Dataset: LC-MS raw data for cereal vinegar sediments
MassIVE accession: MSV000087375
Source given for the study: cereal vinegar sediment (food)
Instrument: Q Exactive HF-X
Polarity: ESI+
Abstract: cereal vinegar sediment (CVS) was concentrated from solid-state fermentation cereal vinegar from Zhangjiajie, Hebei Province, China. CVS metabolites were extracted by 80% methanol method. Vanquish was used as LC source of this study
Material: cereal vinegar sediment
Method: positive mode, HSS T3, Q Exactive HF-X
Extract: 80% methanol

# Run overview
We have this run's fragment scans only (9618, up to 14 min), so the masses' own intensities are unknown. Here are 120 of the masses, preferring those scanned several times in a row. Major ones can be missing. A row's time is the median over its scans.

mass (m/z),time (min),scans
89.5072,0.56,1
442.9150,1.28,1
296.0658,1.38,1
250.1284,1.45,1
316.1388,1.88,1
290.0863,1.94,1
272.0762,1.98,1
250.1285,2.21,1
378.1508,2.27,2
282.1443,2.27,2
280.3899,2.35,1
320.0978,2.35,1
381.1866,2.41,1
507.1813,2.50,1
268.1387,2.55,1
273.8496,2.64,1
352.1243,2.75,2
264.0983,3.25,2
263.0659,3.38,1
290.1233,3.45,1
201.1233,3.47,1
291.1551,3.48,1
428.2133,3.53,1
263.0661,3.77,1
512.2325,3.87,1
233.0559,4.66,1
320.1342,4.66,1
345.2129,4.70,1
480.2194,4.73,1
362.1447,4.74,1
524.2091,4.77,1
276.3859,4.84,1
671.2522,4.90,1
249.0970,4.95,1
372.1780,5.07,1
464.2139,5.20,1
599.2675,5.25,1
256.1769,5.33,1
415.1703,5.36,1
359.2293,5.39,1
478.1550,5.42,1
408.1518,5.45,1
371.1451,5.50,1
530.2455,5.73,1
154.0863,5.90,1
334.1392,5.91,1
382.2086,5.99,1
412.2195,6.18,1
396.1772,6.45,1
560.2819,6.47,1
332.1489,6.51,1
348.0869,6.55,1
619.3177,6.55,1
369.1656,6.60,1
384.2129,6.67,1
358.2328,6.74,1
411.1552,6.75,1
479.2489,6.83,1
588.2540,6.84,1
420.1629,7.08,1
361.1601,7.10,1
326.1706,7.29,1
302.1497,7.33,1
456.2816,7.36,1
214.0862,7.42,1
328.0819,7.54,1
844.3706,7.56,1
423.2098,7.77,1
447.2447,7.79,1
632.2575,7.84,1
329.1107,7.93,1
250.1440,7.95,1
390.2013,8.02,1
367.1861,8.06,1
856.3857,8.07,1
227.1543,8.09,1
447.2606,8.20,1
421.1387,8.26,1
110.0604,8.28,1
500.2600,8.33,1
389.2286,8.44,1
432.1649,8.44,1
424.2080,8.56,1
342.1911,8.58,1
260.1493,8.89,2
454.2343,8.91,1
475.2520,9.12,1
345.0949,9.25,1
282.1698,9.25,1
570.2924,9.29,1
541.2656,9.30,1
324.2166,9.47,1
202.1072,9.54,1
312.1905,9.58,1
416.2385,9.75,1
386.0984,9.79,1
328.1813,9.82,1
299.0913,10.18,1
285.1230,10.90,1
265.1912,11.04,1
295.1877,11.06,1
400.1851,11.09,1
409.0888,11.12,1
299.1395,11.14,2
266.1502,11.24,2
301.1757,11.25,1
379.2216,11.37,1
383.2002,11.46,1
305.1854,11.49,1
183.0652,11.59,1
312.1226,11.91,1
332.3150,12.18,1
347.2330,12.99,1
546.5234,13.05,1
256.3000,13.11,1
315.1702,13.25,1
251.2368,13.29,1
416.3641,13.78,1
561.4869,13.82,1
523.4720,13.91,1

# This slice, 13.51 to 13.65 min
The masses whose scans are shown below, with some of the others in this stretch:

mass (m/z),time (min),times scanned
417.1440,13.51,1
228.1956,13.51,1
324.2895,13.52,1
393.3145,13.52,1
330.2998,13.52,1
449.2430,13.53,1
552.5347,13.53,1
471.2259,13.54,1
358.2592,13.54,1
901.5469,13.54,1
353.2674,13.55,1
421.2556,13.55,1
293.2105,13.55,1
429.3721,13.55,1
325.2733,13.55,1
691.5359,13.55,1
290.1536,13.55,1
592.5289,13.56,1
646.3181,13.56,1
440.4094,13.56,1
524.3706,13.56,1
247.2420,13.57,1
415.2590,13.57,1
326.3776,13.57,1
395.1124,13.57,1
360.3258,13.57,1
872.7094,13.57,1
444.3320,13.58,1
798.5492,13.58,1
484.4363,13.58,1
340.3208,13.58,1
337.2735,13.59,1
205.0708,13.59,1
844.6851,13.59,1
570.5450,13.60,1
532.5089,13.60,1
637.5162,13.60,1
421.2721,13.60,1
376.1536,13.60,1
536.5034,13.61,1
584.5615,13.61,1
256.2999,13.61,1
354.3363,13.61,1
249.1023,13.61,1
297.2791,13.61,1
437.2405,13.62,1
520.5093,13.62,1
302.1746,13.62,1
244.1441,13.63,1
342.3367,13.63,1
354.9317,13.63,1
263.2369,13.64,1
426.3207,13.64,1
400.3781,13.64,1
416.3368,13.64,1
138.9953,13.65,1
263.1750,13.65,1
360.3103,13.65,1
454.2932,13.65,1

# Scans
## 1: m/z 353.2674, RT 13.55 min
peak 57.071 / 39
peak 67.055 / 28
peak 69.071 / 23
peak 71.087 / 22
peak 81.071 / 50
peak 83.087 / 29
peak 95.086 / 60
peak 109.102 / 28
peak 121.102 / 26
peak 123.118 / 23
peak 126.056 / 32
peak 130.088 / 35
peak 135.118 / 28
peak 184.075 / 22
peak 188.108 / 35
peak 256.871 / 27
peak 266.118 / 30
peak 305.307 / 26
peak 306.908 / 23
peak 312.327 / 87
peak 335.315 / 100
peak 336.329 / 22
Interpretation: Ion formula probably C21H37O4+. This scan alone may not settle the call.

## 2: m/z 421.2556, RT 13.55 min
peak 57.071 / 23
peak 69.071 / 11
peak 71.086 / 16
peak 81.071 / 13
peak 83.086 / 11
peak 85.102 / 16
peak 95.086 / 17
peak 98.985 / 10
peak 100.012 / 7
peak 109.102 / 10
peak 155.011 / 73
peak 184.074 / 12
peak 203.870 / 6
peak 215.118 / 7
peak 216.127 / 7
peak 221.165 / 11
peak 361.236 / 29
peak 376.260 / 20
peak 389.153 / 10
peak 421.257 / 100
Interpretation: Precursor loses C2H4O2 to 361.236. By mass alone: 95.086 C7H11+, 85.102 C6H13+, 81.071 C6H9+, 71.086 C5H11+, 57.071 C4H9+. Ranked ion formulas (unconfirmed): C22H38NaO6+ 0.31.

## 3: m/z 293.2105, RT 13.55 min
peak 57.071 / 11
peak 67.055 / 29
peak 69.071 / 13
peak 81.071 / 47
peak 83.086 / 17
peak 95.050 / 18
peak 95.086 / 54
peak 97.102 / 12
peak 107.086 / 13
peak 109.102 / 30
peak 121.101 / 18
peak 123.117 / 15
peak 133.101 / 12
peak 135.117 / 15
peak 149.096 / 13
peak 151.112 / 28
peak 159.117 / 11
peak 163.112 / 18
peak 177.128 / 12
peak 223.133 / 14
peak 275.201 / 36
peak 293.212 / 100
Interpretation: Fragment formulas: 275.201 C18H27O2+, 151.112 C10H15O+, 109.102 C8H13+, 95.086 C7H11+, 81.071 C6H9+, 67.055 C5H7+. The ion is C18H29O3+. Class: Fatty Acyls.

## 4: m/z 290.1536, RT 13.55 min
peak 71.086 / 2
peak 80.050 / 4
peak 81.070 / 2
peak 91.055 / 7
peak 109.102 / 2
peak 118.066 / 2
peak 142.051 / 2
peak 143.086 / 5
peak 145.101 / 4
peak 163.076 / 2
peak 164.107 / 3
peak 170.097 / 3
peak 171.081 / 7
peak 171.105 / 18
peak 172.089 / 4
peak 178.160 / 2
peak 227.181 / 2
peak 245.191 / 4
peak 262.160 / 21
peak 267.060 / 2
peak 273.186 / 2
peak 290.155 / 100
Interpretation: Fragment formulas: 262.160 C19H20N+, 171.081 C12H11O+, 91.055 C7H7+. Formula only (level 4): ion C20H20NO+; adduct uncertain.

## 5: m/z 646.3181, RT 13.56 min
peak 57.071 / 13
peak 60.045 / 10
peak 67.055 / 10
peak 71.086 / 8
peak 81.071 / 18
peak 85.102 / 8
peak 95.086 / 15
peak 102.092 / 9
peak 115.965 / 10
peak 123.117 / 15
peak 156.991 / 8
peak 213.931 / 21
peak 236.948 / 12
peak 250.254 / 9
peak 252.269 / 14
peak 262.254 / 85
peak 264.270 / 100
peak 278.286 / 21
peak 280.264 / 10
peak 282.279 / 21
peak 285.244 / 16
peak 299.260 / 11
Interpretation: By mass alone: 123.117 C9H15+, 95.086 C7H11+, 81.071 C6H9+, 67.055 C5H7+, 57.071 C4H9+.

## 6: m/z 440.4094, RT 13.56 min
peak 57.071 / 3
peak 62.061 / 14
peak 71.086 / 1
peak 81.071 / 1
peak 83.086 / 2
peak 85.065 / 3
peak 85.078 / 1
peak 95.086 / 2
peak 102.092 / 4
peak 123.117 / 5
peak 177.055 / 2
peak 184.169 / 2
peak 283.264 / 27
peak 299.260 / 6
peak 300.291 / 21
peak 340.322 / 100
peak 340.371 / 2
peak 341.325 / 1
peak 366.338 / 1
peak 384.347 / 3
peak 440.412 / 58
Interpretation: Peaks explained: 340.322 C21H42NO2+, 300.291 C18H38NO2+, 283.264 C18H35O2+. Ion C27H54NO3+, likely [M+H]+ of C27H53NO3; structure open. Class: Fatty Acyls.
Ranked candidates for C27H53NO3 [M+H]+: CCCCCCCCCCCCCCCC(=O)OCCN1C(C)(C)CC(O)CC1(C)C (in silico): 0.20 | something else: 0.80

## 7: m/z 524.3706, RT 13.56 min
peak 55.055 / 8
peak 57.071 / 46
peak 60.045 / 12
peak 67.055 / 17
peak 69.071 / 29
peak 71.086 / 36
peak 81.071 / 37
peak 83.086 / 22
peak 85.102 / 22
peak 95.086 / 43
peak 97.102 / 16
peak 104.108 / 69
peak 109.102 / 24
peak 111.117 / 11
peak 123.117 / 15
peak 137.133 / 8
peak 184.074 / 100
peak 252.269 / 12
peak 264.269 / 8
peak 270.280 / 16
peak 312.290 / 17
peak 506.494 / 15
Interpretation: Fragment formulas: 184.074 C5H15NO4P+, 104.108 C5H14NO+, 95.086 C7H11+, 81.071 C6H9+, 71.086 C5H11+, 57.071 C4H9+. Lipid: LPC 18:0 (C26H54NO7P, [M+H]+).

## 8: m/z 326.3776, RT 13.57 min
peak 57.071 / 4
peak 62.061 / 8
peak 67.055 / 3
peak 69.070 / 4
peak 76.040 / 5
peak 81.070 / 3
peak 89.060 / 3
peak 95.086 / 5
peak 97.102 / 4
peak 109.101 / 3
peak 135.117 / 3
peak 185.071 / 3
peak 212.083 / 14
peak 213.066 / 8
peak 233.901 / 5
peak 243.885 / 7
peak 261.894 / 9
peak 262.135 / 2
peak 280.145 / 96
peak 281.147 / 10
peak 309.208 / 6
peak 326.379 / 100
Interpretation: Ion formula probably C22H48N+. The call may need more than this one scan. Some main peaks are unassigned, so the spectrum may be mixed.

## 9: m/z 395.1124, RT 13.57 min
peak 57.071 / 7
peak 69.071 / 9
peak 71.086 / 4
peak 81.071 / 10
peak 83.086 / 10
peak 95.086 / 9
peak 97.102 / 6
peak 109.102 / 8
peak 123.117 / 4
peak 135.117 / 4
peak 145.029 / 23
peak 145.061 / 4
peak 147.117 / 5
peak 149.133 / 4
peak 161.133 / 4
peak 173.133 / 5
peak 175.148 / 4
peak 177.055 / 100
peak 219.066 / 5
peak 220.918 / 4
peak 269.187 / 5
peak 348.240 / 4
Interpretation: Fragment formulas: 177.055 C10H9O3+, 145.029 C9H5O2+, 83.086 C6H11+. Ion formula probably C22H19O7+.

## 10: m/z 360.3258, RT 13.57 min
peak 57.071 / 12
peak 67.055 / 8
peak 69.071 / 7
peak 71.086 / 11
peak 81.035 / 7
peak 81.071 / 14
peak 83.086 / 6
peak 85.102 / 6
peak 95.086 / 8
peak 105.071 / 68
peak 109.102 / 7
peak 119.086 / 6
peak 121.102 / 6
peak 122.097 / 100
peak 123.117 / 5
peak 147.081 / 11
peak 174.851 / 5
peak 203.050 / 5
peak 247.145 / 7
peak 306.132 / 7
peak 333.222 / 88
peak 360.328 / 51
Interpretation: Assigned ions: 122.097 C8H12N+, 105.071 C8H9+. Ion C24H42NO+, likely [M+H]+ of C24H41NO; structure open.
Ranked candidates for C24H41NO [M+H]+: C16 0 N-Acyl 2-phenylethylamine, CCCCCCCCCCCCCCCC(=O)NCCc1ccccc1: 0.16 | something else: 0.84

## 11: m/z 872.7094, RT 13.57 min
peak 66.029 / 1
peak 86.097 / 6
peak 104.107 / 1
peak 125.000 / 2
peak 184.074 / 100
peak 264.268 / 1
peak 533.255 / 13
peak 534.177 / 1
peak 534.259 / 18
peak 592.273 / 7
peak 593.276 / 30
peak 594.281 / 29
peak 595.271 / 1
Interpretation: Assigned product ions: 184.074 C5H15NO4P+, 86.097 C5H12N+. [M+H]+ of PC 42:1, C50H98NO8P (rule-based lipid annotation).

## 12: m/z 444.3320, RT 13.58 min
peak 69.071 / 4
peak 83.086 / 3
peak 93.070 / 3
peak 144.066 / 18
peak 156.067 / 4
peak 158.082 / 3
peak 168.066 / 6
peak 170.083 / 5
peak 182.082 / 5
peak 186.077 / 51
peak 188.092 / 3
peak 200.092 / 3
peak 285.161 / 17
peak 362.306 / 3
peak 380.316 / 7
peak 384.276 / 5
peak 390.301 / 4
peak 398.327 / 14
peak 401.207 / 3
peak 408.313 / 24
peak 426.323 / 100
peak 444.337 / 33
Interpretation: Assigned ions: 426.323 C24H44NO5+, 408.313 C24H42NO4+, 186.077 C8H12NO4+. The ion is C24H46NO6+.

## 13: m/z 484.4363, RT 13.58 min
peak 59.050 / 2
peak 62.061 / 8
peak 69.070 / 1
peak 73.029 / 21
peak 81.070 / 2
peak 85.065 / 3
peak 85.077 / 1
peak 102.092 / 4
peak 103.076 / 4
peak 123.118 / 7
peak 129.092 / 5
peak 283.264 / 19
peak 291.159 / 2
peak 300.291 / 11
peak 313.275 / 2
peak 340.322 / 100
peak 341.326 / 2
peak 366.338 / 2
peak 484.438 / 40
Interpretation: Fragment formulas: 340.322 C21H42NO2+, 283.264 C18H35O2+, 73.029 C3H5O2+. The ion is C29H58NO4+. Class: Fatty Acyls.

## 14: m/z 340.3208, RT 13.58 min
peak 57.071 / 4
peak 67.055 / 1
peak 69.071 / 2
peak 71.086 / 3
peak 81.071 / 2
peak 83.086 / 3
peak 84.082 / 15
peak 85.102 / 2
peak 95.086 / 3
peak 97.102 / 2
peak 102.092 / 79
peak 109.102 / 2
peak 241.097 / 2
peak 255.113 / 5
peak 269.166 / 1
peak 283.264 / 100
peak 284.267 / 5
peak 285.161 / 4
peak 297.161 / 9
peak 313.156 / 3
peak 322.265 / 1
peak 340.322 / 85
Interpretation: Assigned ions: 283.264 C18H35O2+, 102.092 C5H12NO+. The ion is C21H42NO2+.
Ranked candidates for C21H43NO3 [M+H-H2O]+: N-(2-hydroxyethyl)-N-(2-hydroxypropyl)hexadecanamide, CCCCCCCCCCCCCCCC(=O)N(CCO)CC(C)O: 0.34 | something else: 0.66

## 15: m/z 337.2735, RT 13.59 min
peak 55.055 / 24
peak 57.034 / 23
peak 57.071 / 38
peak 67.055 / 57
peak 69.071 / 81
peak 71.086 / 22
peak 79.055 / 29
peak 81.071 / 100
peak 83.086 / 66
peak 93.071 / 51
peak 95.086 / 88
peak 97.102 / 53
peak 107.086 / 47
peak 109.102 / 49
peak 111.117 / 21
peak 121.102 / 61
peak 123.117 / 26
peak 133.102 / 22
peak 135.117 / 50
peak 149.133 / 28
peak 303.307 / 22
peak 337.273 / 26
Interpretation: Fragment formulas: 95.086 C7H11+, 81.071 C6H9+, 69.071 C5H9+. The ion is C21H37O3+.

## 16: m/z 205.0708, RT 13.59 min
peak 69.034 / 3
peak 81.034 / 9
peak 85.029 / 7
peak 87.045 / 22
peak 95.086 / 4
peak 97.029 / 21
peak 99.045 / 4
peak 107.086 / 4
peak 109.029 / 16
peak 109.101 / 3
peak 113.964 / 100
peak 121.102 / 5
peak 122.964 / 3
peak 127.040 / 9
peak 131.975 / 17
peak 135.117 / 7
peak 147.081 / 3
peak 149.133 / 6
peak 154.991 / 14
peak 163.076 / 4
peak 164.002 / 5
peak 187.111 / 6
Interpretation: Assigned ions: 109.029 C6H5O2+, 97.029 C5H5O2+, 87.045 C4H7O2+, 81.034 C5H5O+. Ion C8H13O6+, likely [M+H]+ of C8H12O6; structure open.

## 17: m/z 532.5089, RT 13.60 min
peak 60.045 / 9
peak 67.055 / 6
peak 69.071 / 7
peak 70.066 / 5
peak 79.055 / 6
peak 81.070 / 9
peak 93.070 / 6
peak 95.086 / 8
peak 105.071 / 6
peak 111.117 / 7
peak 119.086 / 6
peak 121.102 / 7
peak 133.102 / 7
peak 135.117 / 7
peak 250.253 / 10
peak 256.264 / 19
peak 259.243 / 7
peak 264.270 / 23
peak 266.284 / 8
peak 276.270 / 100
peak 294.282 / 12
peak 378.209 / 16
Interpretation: Ion C35H66NO2+, likely [M+H-H2O]+ of C35H67NO3; structure open.

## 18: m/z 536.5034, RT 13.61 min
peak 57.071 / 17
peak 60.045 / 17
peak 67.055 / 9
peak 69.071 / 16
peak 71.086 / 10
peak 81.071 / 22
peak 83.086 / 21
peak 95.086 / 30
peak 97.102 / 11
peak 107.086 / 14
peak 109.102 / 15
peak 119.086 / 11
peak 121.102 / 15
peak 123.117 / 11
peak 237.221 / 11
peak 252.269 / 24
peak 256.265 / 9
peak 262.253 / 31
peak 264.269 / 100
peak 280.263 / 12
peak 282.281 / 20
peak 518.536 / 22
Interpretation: Assigned ions: 264.269 C18H34N+, 262.253 C18H32N+. Cer 34:2;O2, C34H65NO3, [M+H]+; ceramide by its class-specific fragments.

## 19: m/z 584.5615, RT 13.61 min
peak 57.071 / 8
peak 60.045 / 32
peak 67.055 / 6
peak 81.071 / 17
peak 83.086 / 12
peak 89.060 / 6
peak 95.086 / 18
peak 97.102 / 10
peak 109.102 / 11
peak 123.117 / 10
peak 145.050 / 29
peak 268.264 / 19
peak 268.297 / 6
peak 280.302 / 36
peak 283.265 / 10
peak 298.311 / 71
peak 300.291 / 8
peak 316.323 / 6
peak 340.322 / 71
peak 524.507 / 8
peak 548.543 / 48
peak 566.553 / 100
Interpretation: Ion C36H74NO4+, likely [M+H]+ of C36H73NO4; structure open. Class: Sphingolipids.

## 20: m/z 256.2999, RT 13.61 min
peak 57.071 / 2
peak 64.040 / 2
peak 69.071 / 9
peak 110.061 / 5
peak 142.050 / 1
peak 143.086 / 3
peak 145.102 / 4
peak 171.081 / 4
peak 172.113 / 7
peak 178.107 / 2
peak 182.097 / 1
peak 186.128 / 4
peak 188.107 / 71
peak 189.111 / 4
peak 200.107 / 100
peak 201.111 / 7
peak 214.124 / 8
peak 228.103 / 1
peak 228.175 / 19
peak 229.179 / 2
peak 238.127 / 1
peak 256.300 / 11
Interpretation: Unknown.

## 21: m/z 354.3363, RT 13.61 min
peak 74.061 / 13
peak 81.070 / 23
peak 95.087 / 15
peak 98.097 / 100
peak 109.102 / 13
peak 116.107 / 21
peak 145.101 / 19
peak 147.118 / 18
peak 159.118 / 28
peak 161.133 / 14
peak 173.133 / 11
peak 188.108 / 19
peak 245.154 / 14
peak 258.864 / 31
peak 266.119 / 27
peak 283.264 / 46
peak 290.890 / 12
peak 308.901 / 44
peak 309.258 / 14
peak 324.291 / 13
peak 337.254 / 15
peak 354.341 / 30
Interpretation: Assigned product ions: 283.264 C18H35O2+, 159.118 C12H15+, 98.097 C6H12N+. Ion C22H44NO2+, likely [M+H]+ of C22H43NO2; structure open.

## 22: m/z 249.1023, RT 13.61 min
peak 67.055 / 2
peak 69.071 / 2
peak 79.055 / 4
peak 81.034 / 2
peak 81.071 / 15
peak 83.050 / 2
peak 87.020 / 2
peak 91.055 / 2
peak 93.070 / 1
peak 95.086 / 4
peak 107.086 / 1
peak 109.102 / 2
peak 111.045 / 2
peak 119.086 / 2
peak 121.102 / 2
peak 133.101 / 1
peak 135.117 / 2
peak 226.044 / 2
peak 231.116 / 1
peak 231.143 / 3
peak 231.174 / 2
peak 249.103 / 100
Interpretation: Ranked ion formulas (unconfirmed): C16H13N2O+ 0.50. The first would be C16H12N2O as [M+H]+. Assuming C16H13N2O+: assigned ions: 91.055 C7H7+, 79.055 C6H7+.

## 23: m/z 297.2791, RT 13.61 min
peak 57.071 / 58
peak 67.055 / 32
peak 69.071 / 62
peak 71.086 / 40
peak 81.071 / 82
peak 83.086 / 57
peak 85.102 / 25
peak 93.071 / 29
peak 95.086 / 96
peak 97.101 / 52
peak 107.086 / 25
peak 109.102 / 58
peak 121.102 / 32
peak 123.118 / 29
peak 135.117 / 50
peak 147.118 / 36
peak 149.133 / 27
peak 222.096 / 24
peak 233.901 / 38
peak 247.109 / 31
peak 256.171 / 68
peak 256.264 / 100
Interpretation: Assigned product ions: 95.086 C7H11+, 81.071 C6H9+, 69.071 C5H9+. Ion C19H37O2+, likely [M+H]+ of C19H36O2; structure open.

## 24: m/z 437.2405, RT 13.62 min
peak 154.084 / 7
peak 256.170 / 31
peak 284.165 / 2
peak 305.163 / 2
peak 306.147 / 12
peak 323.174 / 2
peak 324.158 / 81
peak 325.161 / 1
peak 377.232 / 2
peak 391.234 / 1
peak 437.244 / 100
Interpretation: Ranked ion formulas (unconfirmed): C24H34N2NaO4+ 0.19.

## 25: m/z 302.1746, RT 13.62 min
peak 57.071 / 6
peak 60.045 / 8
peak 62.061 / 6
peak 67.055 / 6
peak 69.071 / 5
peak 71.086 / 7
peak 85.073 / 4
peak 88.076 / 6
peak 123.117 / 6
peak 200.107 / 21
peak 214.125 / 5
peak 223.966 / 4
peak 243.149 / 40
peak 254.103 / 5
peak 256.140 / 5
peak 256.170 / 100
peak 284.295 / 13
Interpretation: Precursor loses CH2O2 to 256.170. Assigned product ions: 256.170 C17H22NO+, 200.107 C13H14NO+, 71.086 C5H11+, 60.045 C2H6NO+. Ion formula probably C18H24NO3+.

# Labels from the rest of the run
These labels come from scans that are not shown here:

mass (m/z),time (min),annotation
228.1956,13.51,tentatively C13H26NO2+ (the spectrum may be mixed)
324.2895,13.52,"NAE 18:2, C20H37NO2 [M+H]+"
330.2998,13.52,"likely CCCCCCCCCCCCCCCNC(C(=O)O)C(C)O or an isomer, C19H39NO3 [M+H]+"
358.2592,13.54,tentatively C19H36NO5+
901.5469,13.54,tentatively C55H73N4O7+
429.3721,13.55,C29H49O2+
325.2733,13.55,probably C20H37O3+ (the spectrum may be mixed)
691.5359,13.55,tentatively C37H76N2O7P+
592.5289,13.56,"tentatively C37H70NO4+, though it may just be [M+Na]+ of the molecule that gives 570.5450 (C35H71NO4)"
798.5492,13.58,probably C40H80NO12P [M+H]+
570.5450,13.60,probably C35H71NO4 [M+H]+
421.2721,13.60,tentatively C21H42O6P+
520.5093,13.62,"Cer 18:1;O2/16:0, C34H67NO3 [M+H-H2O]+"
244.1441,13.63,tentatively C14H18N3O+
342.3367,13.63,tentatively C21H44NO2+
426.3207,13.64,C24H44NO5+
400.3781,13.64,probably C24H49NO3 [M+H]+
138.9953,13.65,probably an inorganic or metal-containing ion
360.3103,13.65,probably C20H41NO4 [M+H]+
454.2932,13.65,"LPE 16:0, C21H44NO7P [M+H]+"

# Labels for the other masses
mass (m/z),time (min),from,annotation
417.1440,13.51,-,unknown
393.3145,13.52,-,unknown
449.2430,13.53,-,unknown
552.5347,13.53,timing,probably [M+H-H2O]+ of the molecule that gives 570.5450 (C35H71NO4)
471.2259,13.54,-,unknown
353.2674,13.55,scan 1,tentatively C21H37O4+
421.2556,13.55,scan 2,unknown
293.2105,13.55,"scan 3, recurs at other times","C18H29O3+ (perhaps background, or a peak's tail)"
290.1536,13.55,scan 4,C20H20NO+
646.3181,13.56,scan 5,unknown
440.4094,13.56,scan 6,probably C27H53NO3 [M+H]+
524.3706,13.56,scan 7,"LPC 18:0, C26H54NO7P [M+H]+"
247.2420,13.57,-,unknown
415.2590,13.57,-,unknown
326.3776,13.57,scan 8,tentatively C22H48N+ (the spectrum may be mixed)
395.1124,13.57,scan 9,tentatively C22H19O7+
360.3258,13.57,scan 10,probably C24H41NO [M+H]+
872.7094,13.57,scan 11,"PC 42:1, C50H98NO8P [M+H]+"
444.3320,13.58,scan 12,C24H46NO6+
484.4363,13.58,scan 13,C29H58NO4+
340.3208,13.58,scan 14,C21H42NO2+
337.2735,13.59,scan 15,C21H37O3+
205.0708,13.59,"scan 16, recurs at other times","probably C8H12O6 [M+H]+ (perhaps background, or a peak's tail)"
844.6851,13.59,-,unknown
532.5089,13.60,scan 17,probably C35H67NO3 [M+H-H2O]+
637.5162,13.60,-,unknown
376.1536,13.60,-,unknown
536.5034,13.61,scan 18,"Cer 34:2;O2, C34H65NO3 [M+H]+"
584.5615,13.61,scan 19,probably C36H73NO4 [M+H]+
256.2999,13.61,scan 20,unknown
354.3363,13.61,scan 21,probably C22H43NO2 [M+H]+
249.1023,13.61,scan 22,unknown
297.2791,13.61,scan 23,probably C19H36O2 [M+H]+
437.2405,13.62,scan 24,unknown
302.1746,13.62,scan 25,tentatively C18H24NO3+
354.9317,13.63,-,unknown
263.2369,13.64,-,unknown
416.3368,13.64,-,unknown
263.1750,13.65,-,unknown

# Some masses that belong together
- At 13.60 min, 2 masses probably come from one molecule, C35H71NO4: 570.5450 [M+H]+ and 552.5347 [M+H-H2O]+.